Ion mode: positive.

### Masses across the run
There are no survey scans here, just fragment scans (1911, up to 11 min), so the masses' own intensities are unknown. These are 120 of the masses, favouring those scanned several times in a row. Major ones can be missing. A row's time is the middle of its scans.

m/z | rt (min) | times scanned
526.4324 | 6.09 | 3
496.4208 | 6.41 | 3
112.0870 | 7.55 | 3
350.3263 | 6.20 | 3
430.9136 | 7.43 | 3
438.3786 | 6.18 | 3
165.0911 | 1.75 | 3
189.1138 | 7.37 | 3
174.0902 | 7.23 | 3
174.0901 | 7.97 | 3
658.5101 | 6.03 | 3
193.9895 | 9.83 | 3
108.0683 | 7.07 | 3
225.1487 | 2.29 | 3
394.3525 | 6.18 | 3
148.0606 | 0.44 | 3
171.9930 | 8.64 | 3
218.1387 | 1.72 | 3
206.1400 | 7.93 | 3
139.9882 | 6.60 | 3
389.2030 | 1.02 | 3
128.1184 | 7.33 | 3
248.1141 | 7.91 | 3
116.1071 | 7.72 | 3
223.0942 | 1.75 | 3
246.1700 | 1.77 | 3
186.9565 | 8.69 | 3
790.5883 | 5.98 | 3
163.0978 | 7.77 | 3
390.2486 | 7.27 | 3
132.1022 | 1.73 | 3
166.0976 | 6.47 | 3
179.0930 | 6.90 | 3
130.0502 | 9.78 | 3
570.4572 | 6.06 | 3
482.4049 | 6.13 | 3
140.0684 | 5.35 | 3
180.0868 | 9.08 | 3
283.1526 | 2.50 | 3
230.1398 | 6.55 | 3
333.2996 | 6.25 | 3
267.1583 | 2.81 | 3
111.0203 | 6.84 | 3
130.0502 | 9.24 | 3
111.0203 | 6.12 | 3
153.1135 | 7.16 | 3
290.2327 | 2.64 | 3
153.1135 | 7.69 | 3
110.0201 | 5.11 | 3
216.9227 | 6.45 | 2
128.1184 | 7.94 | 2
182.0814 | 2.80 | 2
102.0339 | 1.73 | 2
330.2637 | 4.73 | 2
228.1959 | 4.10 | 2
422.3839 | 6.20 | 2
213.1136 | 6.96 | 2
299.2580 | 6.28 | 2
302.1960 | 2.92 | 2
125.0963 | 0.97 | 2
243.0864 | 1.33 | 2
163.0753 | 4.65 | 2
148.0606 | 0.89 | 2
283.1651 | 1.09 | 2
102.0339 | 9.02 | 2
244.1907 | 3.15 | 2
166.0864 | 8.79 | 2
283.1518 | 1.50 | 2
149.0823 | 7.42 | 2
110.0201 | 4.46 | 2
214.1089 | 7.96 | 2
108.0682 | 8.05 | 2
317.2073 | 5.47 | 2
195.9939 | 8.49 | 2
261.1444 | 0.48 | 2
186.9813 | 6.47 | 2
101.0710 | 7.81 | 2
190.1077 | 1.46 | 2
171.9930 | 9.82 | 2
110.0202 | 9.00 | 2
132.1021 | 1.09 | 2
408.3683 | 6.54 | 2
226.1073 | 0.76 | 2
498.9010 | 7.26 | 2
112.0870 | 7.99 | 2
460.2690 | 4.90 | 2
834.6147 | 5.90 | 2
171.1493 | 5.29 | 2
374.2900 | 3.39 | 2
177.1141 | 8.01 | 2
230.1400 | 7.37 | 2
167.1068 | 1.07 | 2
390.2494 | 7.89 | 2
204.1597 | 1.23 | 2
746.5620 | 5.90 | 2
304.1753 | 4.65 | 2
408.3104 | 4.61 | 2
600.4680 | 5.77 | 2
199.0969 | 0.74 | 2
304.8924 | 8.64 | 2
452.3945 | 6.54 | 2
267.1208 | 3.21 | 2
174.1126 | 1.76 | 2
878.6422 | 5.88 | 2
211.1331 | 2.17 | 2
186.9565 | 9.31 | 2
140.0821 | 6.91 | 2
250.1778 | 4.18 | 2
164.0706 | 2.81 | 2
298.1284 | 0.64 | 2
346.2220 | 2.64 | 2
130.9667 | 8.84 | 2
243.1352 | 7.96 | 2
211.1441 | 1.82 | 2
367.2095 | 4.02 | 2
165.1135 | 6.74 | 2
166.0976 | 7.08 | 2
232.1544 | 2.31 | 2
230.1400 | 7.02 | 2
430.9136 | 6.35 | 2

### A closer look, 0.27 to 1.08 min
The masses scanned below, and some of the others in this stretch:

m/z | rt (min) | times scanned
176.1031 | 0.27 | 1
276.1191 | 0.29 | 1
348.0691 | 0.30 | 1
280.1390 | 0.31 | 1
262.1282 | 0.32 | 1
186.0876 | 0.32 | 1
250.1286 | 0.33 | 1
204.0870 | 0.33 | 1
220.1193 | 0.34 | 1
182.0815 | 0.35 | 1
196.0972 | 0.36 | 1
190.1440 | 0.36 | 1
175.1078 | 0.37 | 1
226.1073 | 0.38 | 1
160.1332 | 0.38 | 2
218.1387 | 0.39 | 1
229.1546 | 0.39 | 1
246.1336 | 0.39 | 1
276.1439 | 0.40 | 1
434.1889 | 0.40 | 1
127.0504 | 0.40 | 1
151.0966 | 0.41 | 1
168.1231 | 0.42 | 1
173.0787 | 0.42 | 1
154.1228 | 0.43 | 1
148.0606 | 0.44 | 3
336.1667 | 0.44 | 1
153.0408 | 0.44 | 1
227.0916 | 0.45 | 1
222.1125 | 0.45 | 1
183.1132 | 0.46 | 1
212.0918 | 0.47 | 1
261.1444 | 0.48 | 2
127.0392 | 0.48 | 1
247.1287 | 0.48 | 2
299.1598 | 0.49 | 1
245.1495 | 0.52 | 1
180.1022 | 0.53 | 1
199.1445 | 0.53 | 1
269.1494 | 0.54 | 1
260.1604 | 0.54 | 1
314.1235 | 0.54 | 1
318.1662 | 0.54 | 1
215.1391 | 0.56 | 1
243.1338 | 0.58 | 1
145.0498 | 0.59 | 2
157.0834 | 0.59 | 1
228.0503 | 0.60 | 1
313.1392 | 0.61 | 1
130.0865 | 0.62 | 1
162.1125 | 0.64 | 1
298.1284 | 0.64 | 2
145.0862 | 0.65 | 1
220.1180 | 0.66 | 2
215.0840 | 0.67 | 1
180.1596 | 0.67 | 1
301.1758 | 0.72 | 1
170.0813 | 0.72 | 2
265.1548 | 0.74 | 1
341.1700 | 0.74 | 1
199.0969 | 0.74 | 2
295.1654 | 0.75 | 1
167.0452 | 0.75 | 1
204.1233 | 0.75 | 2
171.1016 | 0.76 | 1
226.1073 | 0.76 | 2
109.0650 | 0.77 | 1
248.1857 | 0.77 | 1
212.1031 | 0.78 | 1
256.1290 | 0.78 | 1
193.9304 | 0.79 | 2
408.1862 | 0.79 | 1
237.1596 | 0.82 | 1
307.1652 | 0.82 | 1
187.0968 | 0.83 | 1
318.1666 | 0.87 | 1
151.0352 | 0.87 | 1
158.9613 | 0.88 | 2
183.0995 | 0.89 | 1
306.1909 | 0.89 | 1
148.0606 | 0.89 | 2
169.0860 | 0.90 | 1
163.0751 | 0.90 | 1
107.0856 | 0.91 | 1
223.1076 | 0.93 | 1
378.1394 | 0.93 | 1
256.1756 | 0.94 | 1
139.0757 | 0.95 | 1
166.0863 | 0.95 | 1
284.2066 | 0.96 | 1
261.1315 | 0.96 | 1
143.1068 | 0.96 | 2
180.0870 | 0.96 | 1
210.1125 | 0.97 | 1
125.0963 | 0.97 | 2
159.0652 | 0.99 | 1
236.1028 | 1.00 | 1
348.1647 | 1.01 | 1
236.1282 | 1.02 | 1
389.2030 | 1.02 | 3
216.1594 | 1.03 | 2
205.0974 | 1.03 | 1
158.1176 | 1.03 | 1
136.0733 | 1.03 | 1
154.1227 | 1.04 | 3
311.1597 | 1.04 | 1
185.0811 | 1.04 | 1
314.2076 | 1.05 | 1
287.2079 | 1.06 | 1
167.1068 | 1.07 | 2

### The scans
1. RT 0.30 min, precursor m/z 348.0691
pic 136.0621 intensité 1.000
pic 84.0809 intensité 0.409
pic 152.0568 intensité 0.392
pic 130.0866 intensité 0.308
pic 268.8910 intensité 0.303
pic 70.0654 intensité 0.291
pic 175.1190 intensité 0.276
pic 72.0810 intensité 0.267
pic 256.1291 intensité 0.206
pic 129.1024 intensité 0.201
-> By mass alone: 136.0621 C5H6N5+, 130.0866 C6H12NO2+, 84.0809 C5H10N+, 72.0810 C4H10N+, 70.0654 C4H8N+. Often a marker: 136.0621 (protonated adenine), 84.0809 (lysine or pipecolate immonium), 70.0654 (proline immonium); isomers are possible.

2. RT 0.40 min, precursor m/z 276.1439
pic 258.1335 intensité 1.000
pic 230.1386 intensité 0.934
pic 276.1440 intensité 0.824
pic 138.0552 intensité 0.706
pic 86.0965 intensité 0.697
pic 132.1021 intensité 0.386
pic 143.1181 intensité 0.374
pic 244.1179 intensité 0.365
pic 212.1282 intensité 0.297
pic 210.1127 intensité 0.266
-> Composition C12H22NO6+; not identified further. A better scan would help confirm this.

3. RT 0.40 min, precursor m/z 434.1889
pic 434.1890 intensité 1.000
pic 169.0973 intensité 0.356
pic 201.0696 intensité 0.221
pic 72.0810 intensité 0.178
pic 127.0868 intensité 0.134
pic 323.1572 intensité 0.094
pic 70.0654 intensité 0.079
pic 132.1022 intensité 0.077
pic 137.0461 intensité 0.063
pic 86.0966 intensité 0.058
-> Likely formula C17H31N5O4S2 ([M+H]+, ion C17H32N5O4S2+). Class: Carboxylic acids and derivatives.

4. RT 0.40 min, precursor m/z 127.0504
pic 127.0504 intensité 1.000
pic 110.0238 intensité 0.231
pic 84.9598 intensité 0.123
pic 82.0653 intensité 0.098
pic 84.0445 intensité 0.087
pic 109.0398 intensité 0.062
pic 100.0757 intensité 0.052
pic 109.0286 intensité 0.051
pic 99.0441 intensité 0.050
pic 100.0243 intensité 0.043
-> Assigned ions: 110.0238 C5H4NO2+, 109.0398 C5H5N2O+, 84.0445 C4H6NO+. [M+H]+ of C5H6N2O2; best candidate, uncertain: Thymine, Cc1cnc(O)nc1O.

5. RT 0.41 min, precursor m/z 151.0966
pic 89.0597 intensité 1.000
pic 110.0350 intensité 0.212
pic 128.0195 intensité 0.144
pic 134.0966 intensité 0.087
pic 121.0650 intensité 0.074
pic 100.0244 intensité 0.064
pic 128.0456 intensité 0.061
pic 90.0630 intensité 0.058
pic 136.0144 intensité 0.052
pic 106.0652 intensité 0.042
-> Likely Triethylene glycol, OCCOCCOCCO (C6H14O4, [M+H]+). Class: Organooxygen compounds.
Chance of each structure for C6H14O4 [M+H]+: Triethylene glycol, OCCOCCOCCO 0.73; something else 0.27

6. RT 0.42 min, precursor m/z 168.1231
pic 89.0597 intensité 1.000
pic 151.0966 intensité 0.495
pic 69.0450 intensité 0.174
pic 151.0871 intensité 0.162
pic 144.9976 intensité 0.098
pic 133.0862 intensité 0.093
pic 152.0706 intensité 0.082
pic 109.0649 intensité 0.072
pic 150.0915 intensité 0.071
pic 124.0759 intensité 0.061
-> Elutes with scan 5, and the two masses fit one molecule, C6H14O4, as [M+H]+ there and [M+NH4]+ here. Assigned ions: 151.0966 C6H15O4+, 89.0597 C4H9O2+. [M+NH4]+ of C6H14O4; best candidate, uncertain: Triethylene glycol, OCCOCCOCCO.
Chance of each structure for C6H14O4 [M+NH4]+: Triethylene glycol, OCCOCCOCCO 0.70; something else 0.30

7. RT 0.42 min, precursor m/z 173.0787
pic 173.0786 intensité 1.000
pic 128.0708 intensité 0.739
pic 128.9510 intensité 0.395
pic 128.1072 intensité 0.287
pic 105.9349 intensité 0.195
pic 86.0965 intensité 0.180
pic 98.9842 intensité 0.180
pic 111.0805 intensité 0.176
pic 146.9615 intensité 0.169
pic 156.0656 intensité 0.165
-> Comes out with scan 5, and the two masses fit one molecule, C6H14O4, as [M+H]+ there and [M+Na]+ here. Going by this scan only: By mass alone: 128.0708 C6H10NO2+.

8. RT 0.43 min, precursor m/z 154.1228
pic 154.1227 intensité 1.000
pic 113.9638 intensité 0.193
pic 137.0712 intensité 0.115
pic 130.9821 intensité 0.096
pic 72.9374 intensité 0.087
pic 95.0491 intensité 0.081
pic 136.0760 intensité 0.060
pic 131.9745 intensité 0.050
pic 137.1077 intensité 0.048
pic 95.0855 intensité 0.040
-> Peaks explained: 95.0855 C7H11+, 95.0491 C6H7O+. Best ion formula, uncertain: C9H16NO+.

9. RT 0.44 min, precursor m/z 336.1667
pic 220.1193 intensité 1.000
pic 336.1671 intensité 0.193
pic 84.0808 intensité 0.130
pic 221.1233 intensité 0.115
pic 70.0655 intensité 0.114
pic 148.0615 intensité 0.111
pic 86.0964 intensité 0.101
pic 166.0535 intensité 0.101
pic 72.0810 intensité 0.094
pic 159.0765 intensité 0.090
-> Assigned product ions: 220.1193 C10H14N5O+, 84.0808 C5H10N+. Best ion formula, uncertain: C15H22N5O4+.
Chance of each structure for C15H21N5O4 [M+H]+: 2  -Deoxy-trans-zeatin riboside, CC(=CCNc1ncnc2c1ncn2C1CC(O)C(CO)O1)CO 0.10; something else 0.90

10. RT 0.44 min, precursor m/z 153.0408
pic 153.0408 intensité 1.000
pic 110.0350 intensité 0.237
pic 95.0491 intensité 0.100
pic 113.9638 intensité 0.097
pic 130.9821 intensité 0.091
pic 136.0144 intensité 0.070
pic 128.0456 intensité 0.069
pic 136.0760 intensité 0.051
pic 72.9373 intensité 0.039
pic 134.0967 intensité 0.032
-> Likely formula C5H4N4O2 ([M+H]+, ion C5H5N4O2+).

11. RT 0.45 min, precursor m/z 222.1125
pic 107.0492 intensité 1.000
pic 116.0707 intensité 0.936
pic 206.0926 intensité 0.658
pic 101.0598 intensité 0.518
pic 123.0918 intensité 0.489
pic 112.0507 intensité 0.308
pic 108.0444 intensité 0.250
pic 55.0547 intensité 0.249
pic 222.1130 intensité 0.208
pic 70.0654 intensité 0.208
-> Assigned ions: 116.0707 C5H10NO2+, 108.0444 C6H6NO+, 107.0492 C7H7O+, 101.0598 C5H9O2+, 70.0654 C4H8N+, 55.0547 C4H7+. Likely formula C12H15NO3 ([M+H]+, ion C12H16NO3+).

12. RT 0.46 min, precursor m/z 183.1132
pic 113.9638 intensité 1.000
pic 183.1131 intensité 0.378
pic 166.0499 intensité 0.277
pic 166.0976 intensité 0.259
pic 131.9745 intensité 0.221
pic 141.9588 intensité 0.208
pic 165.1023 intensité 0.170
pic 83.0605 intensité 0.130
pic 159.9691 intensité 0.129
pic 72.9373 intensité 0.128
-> Best ion formula, uncertain: C9H15N2O2+. This ion alone may not settle the call. Some main peaks are unassigned, so the spectrum may be mixed.

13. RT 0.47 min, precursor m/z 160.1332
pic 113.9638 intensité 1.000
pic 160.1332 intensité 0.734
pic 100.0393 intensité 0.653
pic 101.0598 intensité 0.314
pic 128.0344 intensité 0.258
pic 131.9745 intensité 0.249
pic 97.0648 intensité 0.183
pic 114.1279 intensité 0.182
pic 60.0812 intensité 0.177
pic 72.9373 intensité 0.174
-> Peaks explained: 101.0598 C5H9O2+, 97.0648 C6H9O+. Best ion formula, uncertain: C8H18NO2+. Some main peaks are unassigned, so the spectrum may be mixed.

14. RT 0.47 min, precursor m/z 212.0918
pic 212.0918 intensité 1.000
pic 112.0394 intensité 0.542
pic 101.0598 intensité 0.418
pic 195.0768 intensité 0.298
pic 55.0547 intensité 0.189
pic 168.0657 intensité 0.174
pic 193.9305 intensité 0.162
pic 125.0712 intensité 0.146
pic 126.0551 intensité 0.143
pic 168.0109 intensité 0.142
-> Assigned ions: 112.0394 C5H6NO2+, 101.0598 C5H9O2+. Likely formula C10H13NO4 ([M+H]+, ion C10H14NO4+).
Chance of each structure for C10H13NO4 [M+H]+: methyldopa, CC(N)(Cc1ccc(O)c(O)c1)C(=O)O 0.06; 5-(3-hydroxy-4-oxo-1-pyridinyl)pentanoic acid, O=C(O)CCCCn1ccc(=O)c(O)c1 0.04; 2-[bis(2-hydroxyethyl)amino]cyclohexa-2,5-diene-1,4-dione, O=C1C=CC(=O)C(N(CCO)CCO)=C1 0.03; something else 0.87

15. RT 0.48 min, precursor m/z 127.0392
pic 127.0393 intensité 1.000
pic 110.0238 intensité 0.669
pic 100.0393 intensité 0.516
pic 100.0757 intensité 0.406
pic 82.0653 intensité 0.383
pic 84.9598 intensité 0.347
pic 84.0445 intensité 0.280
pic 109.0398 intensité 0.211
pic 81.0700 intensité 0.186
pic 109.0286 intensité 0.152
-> Best ion formula, uncertain: C6H7O3+. A better scan would help confirm this.

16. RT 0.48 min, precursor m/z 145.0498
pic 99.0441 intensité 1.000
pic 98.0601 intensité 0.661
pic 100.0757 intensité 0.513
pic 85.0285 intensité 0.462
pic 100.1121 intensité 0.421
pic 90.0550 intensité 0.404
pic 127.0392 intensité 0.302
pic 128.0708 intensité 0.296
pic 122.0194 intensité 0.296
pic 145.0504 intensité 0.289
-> Losses from the precursor: H2O to 127.0392, CH2O2 to 99.0441, C2H4O2 to 85.0285. By mass alone: 127.0392 C6H7O3+, 99.0441 C5H7O2+, 85.0285 C4H5O2+.

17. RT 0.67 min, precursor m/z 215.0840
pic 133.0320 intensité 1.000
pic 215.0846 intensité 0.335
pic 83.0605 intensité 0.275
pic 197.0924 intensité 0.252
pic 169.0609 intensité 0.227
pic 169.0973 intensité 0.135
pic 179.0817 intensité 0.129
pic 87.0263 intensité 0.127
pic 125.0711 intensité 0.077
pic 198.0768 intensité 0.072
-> By mass alone: 169.0973 C8H13N2O2+, 125.0711 C6H9N2O+, 83.0605 C4H7N2+.

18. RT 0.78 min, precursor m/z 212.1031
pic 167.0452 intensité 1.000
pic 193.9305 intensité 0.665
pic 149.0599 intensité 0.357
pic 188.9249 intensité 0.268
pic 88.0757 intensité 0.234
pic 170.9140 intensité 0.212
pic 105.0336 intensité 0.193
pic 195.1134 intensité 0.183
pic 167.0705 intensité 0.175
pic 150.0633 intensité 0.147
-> Composition C9H14N3O3+; not identified further. A better scan would help confirm this.

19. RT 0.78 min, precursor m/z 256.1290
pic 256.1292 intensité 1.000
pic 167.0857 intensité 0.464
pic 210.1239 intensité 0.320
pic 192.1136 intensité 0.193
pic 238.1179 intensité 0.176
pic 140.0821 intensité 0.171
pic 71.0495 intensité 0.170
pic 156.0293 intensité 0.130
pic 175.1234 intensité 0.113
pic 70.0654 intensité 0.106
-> Assigned ions: 238.1179 C11H16N3O3+, 210.1239 C10H16N3O2+, 192.1136 C10H14N3O+, 156.0293 C6H6NO4+, 140.0821 C6H10N3O+, 71.0495 C4H7O+. Best ion formula, uncertain: C11H18N3O4+.

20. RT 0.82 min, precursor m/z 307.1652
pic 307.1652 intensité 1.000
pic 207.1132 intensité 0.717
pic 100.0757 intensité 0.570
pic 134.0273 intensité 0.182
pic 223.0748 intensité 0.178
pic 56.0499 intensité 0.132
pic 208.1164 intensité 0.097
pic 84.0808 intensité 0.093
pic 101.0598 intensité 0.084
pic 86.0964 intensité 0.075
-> Fragments: 207.1132 C11H15N2O2+, 100.0757 C5H10NO+. Likely formula C16H22N2O4 ([M+H]+, ion C16H23N2O4+).
Chance of each structure for C16H22N2O4 [M+H]+: CC(C)(C)OC(=O)N1CCN(c2ccc(C(=O)O)cc2)CC1 0.14; CC(C)(C)OC(=O)N1CCN(c2cccc(C(=O)O)c2)CC1 0.03; something else 0.83

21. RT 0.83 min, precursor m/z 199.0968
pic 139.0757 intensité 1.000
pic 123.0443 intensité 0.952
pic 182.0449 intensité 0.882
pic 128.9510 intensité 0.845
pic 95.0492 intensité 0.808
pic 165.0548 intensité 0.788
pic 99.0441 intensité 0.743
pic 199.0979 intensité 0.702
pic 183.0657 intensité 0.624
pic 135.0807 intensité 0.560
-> Losses from the precursor: C2H4O2 to 139.0757, CH2O2 + H2O to 135.0807. By mass alone: 139.0757 C8H11O2+, 135.0807 C9H11O+, 123.0443 C7H7O2+, 99.0441 C5H7O2+, 95.0492 C6H7O+.

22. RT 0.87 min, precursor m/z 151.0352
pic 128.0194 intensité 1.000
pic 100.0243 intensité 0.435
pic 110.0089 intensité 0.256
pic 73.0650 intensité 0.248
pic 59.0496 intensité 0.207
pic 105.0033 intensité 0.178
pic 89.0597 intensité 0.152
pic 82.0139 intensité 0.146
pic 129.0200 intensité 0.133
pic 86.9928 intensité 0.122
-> Probably not a sample metabolite as such: magnesium adduct ion, MgC5H7N2O2+.

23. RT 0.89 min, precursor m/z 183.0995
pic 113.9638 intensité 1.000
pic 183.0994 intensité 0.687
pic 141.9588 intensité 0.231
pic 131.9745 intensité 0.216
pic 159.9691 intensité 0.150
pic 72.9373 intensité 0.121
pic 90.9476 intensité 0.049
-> Likely inorganic or metal-containing ion.

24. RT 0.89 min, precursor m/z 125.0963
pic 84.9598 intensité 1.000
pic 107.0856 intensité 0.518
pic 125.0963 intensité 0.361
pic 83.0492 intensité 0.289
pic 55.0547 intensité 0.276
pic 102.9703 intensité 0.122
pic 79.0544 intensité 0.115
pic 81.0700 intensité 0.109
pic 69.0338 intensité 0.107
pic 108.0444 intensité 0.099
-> Fragments: 107.0856 C8H11+, 83.0492 C5H7O+. Likely formula C8H12O ([M+H]+, ion C8H13O+). Class: Organooxygen compounds.

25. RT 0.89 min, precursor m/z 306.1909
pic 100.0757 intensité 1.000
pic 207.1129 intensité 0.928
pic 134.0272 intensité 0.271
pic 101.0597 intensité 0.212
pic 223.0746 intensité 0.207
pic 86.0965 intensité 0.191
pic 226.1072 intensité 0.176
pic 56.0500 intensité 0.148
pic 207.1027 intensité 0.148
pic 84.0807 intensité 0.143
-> Peaks explained: 101.0597 C5H9O2+, 100.0757 C5H10NO+, 86.0965 C5H12N+. Best ion formula, uncertain: C14H28NO6+.
Chance of each structure for C14H27NO6 [M+H]+: amiprilose, CN(C)CCCOC1C(C(O)CO)OC2OC(C)(C)OC21 0.26; something else 0.74

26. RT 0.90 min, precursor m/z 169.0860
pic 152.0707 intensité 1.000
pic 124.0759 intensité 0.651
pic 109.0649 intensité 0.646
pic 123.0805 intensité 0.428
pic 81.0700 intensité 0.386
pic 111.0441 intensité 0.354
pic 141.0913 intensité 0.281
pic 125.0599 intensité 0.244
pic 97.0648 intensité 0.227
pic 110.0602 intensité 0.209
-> Assigned product ions: 123.0805 C8H11O+, 111.0441 C6H7O2+, 109.0649 C7H9O+, 81.0700 C6H9+. Likely formula C9H12O3 ([M+H]+, ion C9H13O3+).

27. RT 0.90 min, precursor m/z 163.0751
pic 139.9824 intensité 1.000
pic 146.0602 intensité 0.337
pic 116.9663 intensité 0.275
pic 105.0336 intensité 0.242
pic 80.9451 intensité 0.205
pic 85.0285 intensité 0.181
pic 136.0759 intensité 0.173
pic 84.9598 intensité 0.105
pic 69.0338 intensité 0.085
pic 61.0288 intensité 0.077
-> Best ion formula, uncertain: C10H11O2+. A better scan would help confirm this. Some main peaks are unassigned, so the spectrum may be mixed.

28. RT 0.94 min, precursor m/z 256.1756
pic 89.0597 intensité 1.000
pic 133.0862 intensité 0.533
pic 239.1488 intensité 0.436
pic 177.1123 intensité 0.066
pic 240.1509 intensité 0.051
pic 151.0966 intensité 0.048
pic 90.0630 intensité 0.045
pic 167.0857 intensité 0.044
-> Assigned ions: 239.1488 C10H23O6+, 133.0862 C6H13O3+, 89.0597 C4H9O2+. C10H22O6, seen as [M+NH4]+; assigned to pentaethylene glycol, OCCOCCOCCOCCOCCO. Class: Organooxygen compounds.
Chance of each structure for C10H22O6 [M+NH4]+: pentaethylene glycol, OCCOCCOCCOCCOCCO 0.91; something else 0.09

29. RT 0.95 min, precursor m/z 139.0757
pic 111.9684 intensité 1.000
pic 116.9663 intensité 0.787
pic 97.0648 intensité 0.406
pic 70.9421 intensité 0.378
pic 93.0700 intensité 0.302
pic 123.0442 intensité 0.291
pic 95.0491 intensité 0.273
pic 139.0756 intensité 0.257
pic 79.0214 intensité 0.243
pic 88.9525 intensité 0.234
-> Best ion formula, uncertain: C8H11O2+. This ion alone may not settle the call. Some main peaks are unassigned, so the spectrum may be mixed.

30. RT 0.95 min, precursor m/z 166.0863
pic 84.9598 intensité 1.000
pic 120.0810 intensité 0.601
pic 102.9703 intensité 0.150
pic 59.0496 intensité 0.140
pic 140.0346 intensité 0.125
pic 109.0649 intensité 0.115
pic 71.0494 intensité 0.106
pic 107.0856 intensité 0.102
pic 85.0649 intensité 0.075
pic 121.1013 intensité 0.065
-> Assigned ions: 120.0810 C8H10N+, 109.0649 C7H9O+, 71.0494 C4H7O+, 59.0496 C3H7O+. Composition C9H12NO2+; not identified further. Possibly formed in the source. Some main peaks are unassigned, so the spectrum may be mixed.

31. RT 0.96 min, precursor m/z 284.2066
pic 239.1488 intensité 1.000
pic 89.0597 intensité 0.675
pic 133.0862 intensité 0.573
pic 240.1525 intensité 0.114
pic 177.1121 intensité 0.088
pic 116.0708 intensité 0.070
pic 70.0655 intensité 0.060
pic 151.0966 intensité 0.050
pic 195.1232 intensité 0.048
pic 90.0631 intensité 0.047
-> Assigned ions: 239.1488 C10H23O6+, 89.0597 C4H9O2+. [M+NH4]+ of C12H26O6; best candidate, uncertain: 3,6,9,12,15-Pentaoxaheptadecan-1-ol, CCOCCOCCOCCOCCOCCO. Class: Organooxygen compounds.
Chance of each structure for C12H26O6 [M+NH4]+: 3,6,9,12,15-Pentaoxaheptadecan-1-ol, CCOCCOCCOCCOCCOCCO 0.53; something else 0.47

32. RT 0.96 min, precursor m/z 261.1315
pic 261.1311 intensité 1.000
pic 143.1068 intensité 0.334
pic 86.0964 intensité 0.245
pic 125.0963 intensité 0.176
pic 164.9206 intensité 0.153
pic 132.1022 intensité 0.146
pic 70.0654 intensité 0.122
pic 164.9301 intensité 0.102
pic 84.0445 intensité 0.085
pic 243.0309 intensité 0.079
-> Elutes with scan 28, and the two masses fit one molecule, C10H22O6, as [M+NH4]+ there and [M+Na]+ here. Without that clue: By mass alone: 143.1068 C8H15O2+, 132.1022 C6H14NO2+, 125.0963 C8H13O+, 86.0964 C5H12N+, 70.0654 C4H8N+. Often a marker: 86.0964 (leucine or isoleucine immonium), 70.0654 (proline immonium); isomers are possible.

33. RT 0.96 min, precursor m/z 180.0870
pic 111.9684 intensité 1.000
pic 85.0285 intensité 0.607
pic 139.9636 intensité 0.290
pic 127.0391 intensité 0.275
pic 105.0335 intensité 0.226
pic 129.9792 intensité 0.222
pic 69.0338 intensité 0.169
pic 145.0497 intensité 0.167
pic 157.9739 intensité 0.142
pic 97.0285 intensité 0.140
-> Fragments: 145.0497 C6H9O4+, 127.0391 C6H7O3+, 97.0285 C5H5O2+, 85.0285 C4H5O2+, 69.0338 C4H5O+. Likely formula C6H10O5 ([M+NH4]+, ion C6H14NO5+). Some main peaks are unassigned, so the spectrum may be mixed.

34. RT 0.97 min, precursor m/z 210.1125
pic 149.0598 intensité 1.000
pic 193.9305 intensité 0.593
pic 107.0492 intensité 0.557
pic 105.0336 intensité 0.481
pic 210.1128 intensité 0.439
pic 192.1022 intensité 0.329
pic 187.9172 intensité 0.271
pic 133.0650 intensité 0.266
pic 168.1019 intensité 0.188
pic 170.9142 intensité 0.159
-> Fragments: 149.0598 C9H9O2+, 107.0492 C7H7O+. Best ion formula, uncertain: C11H16NO3+.
Chance of each structure for C11H15NO3 [M+H]+: N,N-bis(2-hydroxyethyl)benzamide, O=C(c1ccccc1)N(CCO)CCO 0.26; something else 0.74

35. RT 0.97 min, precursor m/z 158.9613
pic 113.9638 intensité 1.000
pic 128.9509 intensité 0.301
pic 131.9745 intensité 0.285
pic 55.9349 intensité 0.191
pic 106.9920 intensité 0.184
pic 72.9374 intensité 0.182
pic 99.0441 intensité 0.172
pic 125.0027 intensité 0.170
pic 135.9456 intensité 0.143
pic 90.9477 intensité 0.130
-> Likely inorganic or metal-containing ion.

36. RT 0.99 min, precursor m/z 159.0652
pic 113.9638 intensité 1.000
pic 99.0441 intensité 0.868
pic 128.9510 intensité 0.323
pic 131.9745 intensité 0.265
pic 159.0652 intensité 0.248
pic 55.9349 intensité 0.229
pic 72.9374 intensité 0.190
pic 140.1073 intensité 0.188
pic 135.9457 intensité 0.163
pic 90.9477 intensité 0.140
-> Best ion formula, uncertain: C7H11O4+. Some main peaks are unassigned, so the spectrum may be mixed.

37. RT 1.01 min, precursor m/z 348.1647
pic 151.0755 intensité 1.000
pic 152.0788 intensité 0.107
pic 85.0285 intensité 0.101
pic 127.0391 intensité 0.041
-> Peaks explained: 151.0755 C9H11O2+, 85.0285 C4H5O2+. [M+NH4]+ of C15H22O8; probably COc1cc(CCO)ccc1OC1OC(CO)C(O)C(O)C1O or a near isomer. Class: Organooxygen compounds.
Chance of each structure for C15H22O8 [M+NH4]+: COc1cc(CCO)ccc1OC1OC(CO)C(O)C(O)C1O 0.12; COc1cc(CCOC2OC(CO)C(O)C(O)C2O)ccc1O 0.08; COc1ccc(CCO)cc1OC1OC(CO)C(O)C(O)C1O (in silico) 0.03; something else 0.77

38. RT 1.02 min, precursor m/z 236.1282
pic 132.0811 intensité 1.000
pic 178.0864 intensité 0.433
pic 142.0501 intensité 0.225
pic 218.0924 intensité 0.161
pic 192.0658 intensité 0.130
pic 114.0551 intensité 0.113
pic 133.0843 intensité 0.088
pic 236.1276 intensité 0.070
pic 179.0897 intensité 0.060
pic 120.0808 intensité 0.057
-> Assigned ions: 178.0864 C10H12NO2+, 132.0811 C9H10N+. [M+H]+ of C13H17NO3; best candidate, uncertain: 2-(3-oxobutylamino)-3-phenylpropanoic acid, CC(=O)CCNC(Cc1ccccc1)C(=O)O. Class: Carboxylic acids and derivatives.
Chance of each structure for C13H17NO3 [M+H]+: 2-(3-oxobutylamino)-3-phenylpropanoic acid, CC(=O)CCNC(Cc1ccccc1)C(=O)O 0.55; something else 0.45

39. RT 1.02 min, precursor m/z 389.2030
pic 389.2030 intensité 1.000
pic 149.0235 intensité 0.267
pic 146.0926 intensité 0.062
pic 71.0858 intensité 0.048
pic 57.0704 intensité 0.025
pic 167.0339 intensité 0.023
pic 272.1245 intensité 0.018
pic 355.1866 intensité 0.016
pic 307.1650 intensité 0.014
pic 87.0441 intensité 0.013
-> Likely formula C16H28N4O7 ([M+H]+, ion C16H29N4O7+). A better scan would help confirm this.
Chance of each structure for C16H28N4O7 [M+H]+: Glu-Gln-Leu, CC(C)CC(NC(=O)C(CCC(N)=O)NC(=O)C(N)CCC(=O)O)C(=O)O 0.16; Gln-Glu-Leu, CC(C)CC(NC(=O)C(CCC(=O)O)NC(=O)C(N)CCC(N)=O)C(=O)O 0.06; Glu-Gln-Ile, CCC(C)C(NC(=O)C(CCC(N)=O)NC(=O)C(N)CCC(=O)O)C(=O)O 0.03; something else 0.75

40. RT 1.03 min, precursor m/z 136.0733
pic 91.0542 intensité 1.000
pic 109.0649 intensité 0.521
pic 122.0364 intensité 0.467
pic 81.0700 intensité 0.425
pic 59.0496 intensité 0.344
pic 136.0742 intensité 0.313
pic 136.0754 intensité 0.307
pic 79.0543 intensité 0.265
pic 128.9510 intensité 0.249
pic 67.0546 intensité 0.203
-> Fragment formulas: 109.0649 C7H9O+, 91.0542 C7H7+, 81.0700 C6H9+. Best ion formula, uncertain: C8H10NO+.

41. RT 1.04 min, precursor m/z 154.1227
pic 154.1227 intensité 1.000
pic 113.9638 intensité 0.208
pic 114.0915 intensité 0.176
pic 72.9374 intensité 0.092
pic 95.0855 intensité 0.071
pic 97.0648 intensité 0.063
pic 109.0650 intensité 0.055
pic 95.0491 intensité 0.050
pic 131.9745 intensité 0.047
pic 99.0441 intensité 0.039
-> Fragments: 114.0915 C6H12NO+, 109.0650 C7H9O+, 97.0648 C6H9O+, 95.0855 C7H11+. Best ion formula, uncertain: C9H16NO+.

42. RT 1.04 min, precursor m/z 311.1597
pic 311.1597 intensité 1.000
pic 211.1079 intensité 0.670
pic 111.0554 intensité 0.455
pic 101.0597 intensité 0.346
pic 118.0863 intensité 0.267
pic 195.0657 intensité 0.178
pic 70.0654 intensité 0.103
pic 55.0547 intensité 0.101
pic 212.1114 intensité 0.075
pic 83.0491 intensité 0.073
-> Best ion formula, uncertain: C15H23N2O5+. A better scan would help confirm this.

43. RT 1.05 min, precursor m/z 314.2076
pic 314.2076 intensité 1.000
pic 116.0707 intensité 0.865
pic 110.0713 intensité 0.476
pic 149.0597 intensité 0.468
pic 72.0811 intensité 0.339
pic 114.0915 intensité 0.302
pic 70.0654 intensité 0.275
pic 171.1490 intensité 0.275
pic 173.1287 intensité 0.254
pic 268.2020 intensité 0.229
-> [M+H]+ of C15H27N3O4; a weak lead is Val-Val-Pro, CC(C)C(N)C(=O)NC(C(=O)N1CCCC1C(=O)O)C(C)C or something close to it.
Chance of each structure for C15H27N3O4 [M+H]+: Val-Val-Pro, CC(C)C(N)C(=O)NC(C(=O)N1CCCC1C(=O)O)C(C)C 0.38; something else 0.62

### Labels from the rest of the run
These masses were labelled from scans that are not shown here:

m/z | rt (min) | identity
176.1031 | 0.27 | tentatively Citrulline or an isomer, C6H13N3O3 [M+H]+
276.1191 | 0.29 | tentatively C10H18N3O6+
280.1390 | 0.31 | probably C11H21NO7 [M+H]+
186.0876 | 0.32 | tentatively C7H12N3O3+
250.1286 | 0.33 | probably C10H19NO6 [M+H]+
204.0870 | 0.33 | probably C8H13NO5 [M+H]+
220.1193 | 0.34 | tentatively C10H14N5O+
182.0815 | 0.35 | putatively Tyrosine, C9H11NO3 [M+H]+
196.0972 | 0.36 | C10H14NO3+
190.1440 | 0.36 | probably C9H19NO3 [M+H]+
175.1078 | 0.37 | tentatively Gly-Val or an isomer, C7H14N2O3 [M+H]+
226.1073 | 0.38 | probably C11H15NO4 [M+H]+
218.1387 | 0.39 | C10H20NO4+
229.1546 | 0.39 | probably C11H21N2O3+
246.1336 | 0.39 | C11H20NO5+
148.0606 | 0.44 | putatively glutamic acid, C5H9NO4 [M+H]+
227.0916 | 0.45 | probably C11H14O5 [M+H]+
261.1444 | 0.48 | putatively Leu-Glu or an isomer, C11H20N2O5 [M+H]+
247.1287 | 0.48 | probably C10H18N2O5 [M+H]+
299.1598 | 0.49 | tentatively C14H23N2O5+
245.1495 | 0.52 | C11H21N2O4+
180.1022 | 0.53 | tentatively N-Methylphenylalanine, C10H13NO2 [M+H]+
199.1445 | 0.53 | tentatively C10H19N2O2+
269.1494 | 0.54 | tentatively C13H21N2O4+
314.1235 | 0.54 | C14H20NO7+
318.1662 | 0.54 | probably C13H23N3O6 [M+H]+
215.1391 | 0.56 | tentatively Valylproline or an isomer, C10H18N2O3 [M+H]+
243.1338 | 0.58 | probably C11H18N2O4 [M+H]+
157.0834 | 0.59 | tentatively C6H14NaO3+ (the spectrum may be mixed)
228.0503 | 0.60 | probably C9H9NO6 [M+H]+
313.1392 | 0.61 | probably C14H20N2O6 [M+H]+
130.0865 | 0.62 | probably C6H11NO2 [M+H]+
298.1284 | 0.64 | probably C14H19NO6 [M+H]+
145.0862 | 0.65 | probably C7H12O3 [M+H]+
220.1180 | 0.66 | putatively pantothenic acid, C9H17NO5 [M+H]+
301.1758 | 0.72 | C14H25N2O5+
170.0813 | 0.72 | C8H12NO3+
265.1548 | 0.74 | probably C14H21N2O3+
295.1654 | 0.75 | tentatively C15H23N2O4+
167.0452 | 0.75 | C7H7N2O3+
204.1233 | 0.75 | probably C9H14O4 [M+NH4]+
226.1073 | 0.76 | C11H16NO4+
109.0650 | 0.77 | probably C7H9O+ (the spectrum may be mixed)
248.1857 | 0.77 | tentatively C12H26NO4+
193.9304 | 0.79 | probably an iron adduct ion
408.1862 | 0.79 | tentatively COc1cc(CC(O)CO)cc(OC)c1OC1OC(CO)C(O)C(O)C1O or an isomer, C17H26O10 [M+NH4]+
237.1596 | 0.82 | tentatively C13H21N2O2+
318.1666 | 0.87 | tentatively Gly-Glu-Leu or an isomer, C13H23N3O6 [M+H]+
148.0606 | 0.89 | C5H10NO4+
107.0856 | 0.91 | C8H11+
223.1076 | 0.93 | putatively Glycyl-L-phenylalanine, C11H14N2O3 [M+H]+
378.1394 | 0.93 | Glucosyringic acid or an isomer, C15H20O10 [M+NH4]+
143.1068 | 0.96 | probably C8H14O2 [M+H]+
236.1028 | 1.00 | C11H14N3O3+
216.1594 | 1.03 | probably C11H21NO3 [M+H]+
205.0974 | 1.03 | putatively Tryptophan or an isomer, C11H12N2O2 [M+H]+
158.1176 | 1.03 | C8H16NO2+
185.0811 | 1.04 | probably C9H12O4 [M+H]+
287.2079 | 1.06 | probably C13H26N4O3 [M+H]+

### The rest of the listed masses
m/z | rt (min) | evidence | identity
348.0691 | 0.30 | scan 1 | unlabelled
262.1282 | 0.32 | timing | probably [M+H-H2O]+ of the molecule that gives 280.1390 (C11H21NO7)
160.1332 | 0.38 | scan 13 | tentatively C8H18NO2+ (the spectrum may be mixed)
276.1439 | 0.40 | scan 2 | probably C12H22NO6+
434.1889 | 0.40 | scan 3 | probably C17H31N5O4S2 [M+H]+
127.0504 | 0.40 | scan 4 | tentatively Thymine, C5H6N2O2 [M+H]+
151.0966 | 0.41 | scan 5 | likely Triethylene glycol, C6H14O4 [M+H]+, usually a lab contaminant
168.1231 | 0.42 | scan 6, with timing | probably [M+NH4]+ of the molecule that gives 151.0966 (likely Triethylene glycol), usually a lab contaminant
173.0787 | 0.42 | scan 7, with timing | probably [M+Na]+ of the molecule that gives 151.0966 (likely Triethylene glycol), usually a lab contaminant
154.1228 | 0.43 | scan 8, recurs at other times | tentatively C9H16NO+ (perhaps background, or a peak's tail)
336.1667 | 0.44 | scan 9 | tentatively C15H22N5O4+
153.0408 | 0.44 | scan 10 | probably C5H4N4O2 [M+H]+
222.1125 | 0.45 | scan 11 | probably C12H15NO3 [M+H]+
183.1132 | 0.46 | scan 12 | tentatively C9H15N2O2+ (the spectrum may be mixed)
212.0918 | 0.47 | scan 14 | probably C10H13NO4 [M+H]+
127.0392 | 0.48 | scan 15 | tentatively C6H7O3+
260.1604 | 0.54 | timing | probably [M+NH4]+ of the molecule that gives 243.1338 (C11H18N2O4)
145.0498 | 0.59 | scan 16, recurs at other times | unlabelled (perhaps background, or a peak's tail)
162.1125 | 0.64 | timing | probably [M+NH4]+ of the molecule that gives 145.0862 (C7H12O3)
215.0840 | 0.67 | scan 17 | unlabelled
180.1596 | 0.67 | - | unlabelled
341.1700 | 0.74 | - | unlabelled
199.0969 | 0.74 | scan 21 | unlabelled
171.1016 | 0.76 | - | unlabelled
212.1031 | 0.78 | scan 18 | probably C9H14N3O3+
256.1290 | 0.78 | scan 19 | tentatively C11H18N3O4+
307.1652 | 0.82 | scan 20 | probably C16H22N2O4 [M+H]+
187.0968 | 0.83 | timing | probably [M+H]+ of the molecule that gives 204.1233 (C9H14O4)
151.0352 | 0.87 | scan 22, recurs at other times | probably a magnesium adduct ion (perhaps background, or a peak's tail)
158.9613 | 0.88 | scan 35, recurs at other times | probably an inorganic or metal-containing ion (perhaps background, or a peak's tail)
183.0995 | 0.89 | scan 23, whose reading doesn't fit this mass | unlabelled
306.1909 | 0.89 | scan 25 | tentatively C14H28NO6+
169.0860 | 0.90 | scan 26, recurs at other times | probably C9H12O3 [M+H]+ (perhaps background, or a peak's tail)
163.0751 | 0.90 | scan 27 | tentatively C10H11O2+ (the spectrum may be mixed)
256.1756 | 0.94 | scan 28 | pentaethylene glycol, C10H22O6 [M+NH4]+, usually a lab contaminant
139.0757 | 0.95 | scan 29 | tentatively C8H11O2+ (the spectrum may be mixed)
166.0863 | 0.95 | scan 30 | probably C9H12NO2+ (the spectrum may be mixed)
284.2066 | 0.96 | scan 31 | tentatively 3,6,9,12,15-Pentaoxaheptadecan-1-ol, C12H26O6 [M+NH4]+, usually a lab contaminant
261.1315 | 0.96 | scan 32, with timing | probably [M+Na]+ of the molecule that gives 256.1756 (pentaethylene glycol), usually a lab contaminant
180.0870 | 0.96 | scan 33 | probably C6H10O5 [M+NH4]+ (the spectrum may be mixed)
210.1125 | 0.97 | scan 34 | tentatively C11H16NO3+
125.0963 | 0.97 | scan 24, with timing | probably [M+H-H2O]+ of the molecule that gives 143.1068 (C8H14O2)
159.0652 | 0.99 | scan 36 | tentatively C7H11O4+ (the spectrum may be mixed)
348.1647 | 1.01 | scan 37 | likely COc1cc(CCO)ccc1OC1OC(CO)C(O)C(O)C1O or an isomer, C15H22O8 [M+NH4]+
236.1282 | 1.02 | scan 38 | tentatively 2-(3-oxobutylamino)-3-phenylpropanoic acid, C13H17NO3 [M+H]+
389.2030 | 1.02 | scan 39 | probably C16H28N4O7 [M+H]+
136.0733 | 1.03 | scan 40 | tentatively C8H10NO+
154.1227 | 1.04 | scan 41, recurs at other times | tentatively C9H16NO+ (perhaps background, or a peak's tail)
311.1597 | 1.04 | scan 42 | tentatively C15H23N2O5+
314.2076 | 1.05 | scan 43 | tentatively Val-Val-Pro or an isomer, C15H27N3O4 [M+H]+
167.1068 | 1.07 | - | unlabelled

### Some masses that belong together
- At 0.31 min, 2 masses probably come from one molecule, C11H21NO7: 280.1390 [M+H]+ and 262.1282 [M+H-H2O]+.
- At 0.41 min, 3 masses probably come from one molecule, likely Triethylene glycol (C6H14O4), usually a lab contaminant: 151.0966 [M+H]+, 173.0787 [M+Na]+ and 168.1231 [M+NH4]+.
- At 0.58 min, 2 masses probably come from one molecule, C11H18N2O4: 243.1338 [M+H]+ and 260.1604 [M+NH4]+.
- At 0.65 min, 2 masses probably come from one molecule, C7H12O3: 145.0862 [M+H]+ and 162.1125 [M+NH4]+.
- At 0.75 min, 2 masses probably come from one molecule, C9H14O4: 204.1233 [M+NH4]+ and 187.0968 [M+H]+.
- At 0.94 min, 2 masses probably come from one molecule, pentaethylene glycol (C10H22O6), usually a lab contaminant: 256.1756 [M+NH4]+ and 261.1315 [M+Na]+.
- At 0.96 min, 2 masses probably come from one molecule, C8H14O2: 143.1068 [M+H]+ and 125.0963 [M+H-H2O]+.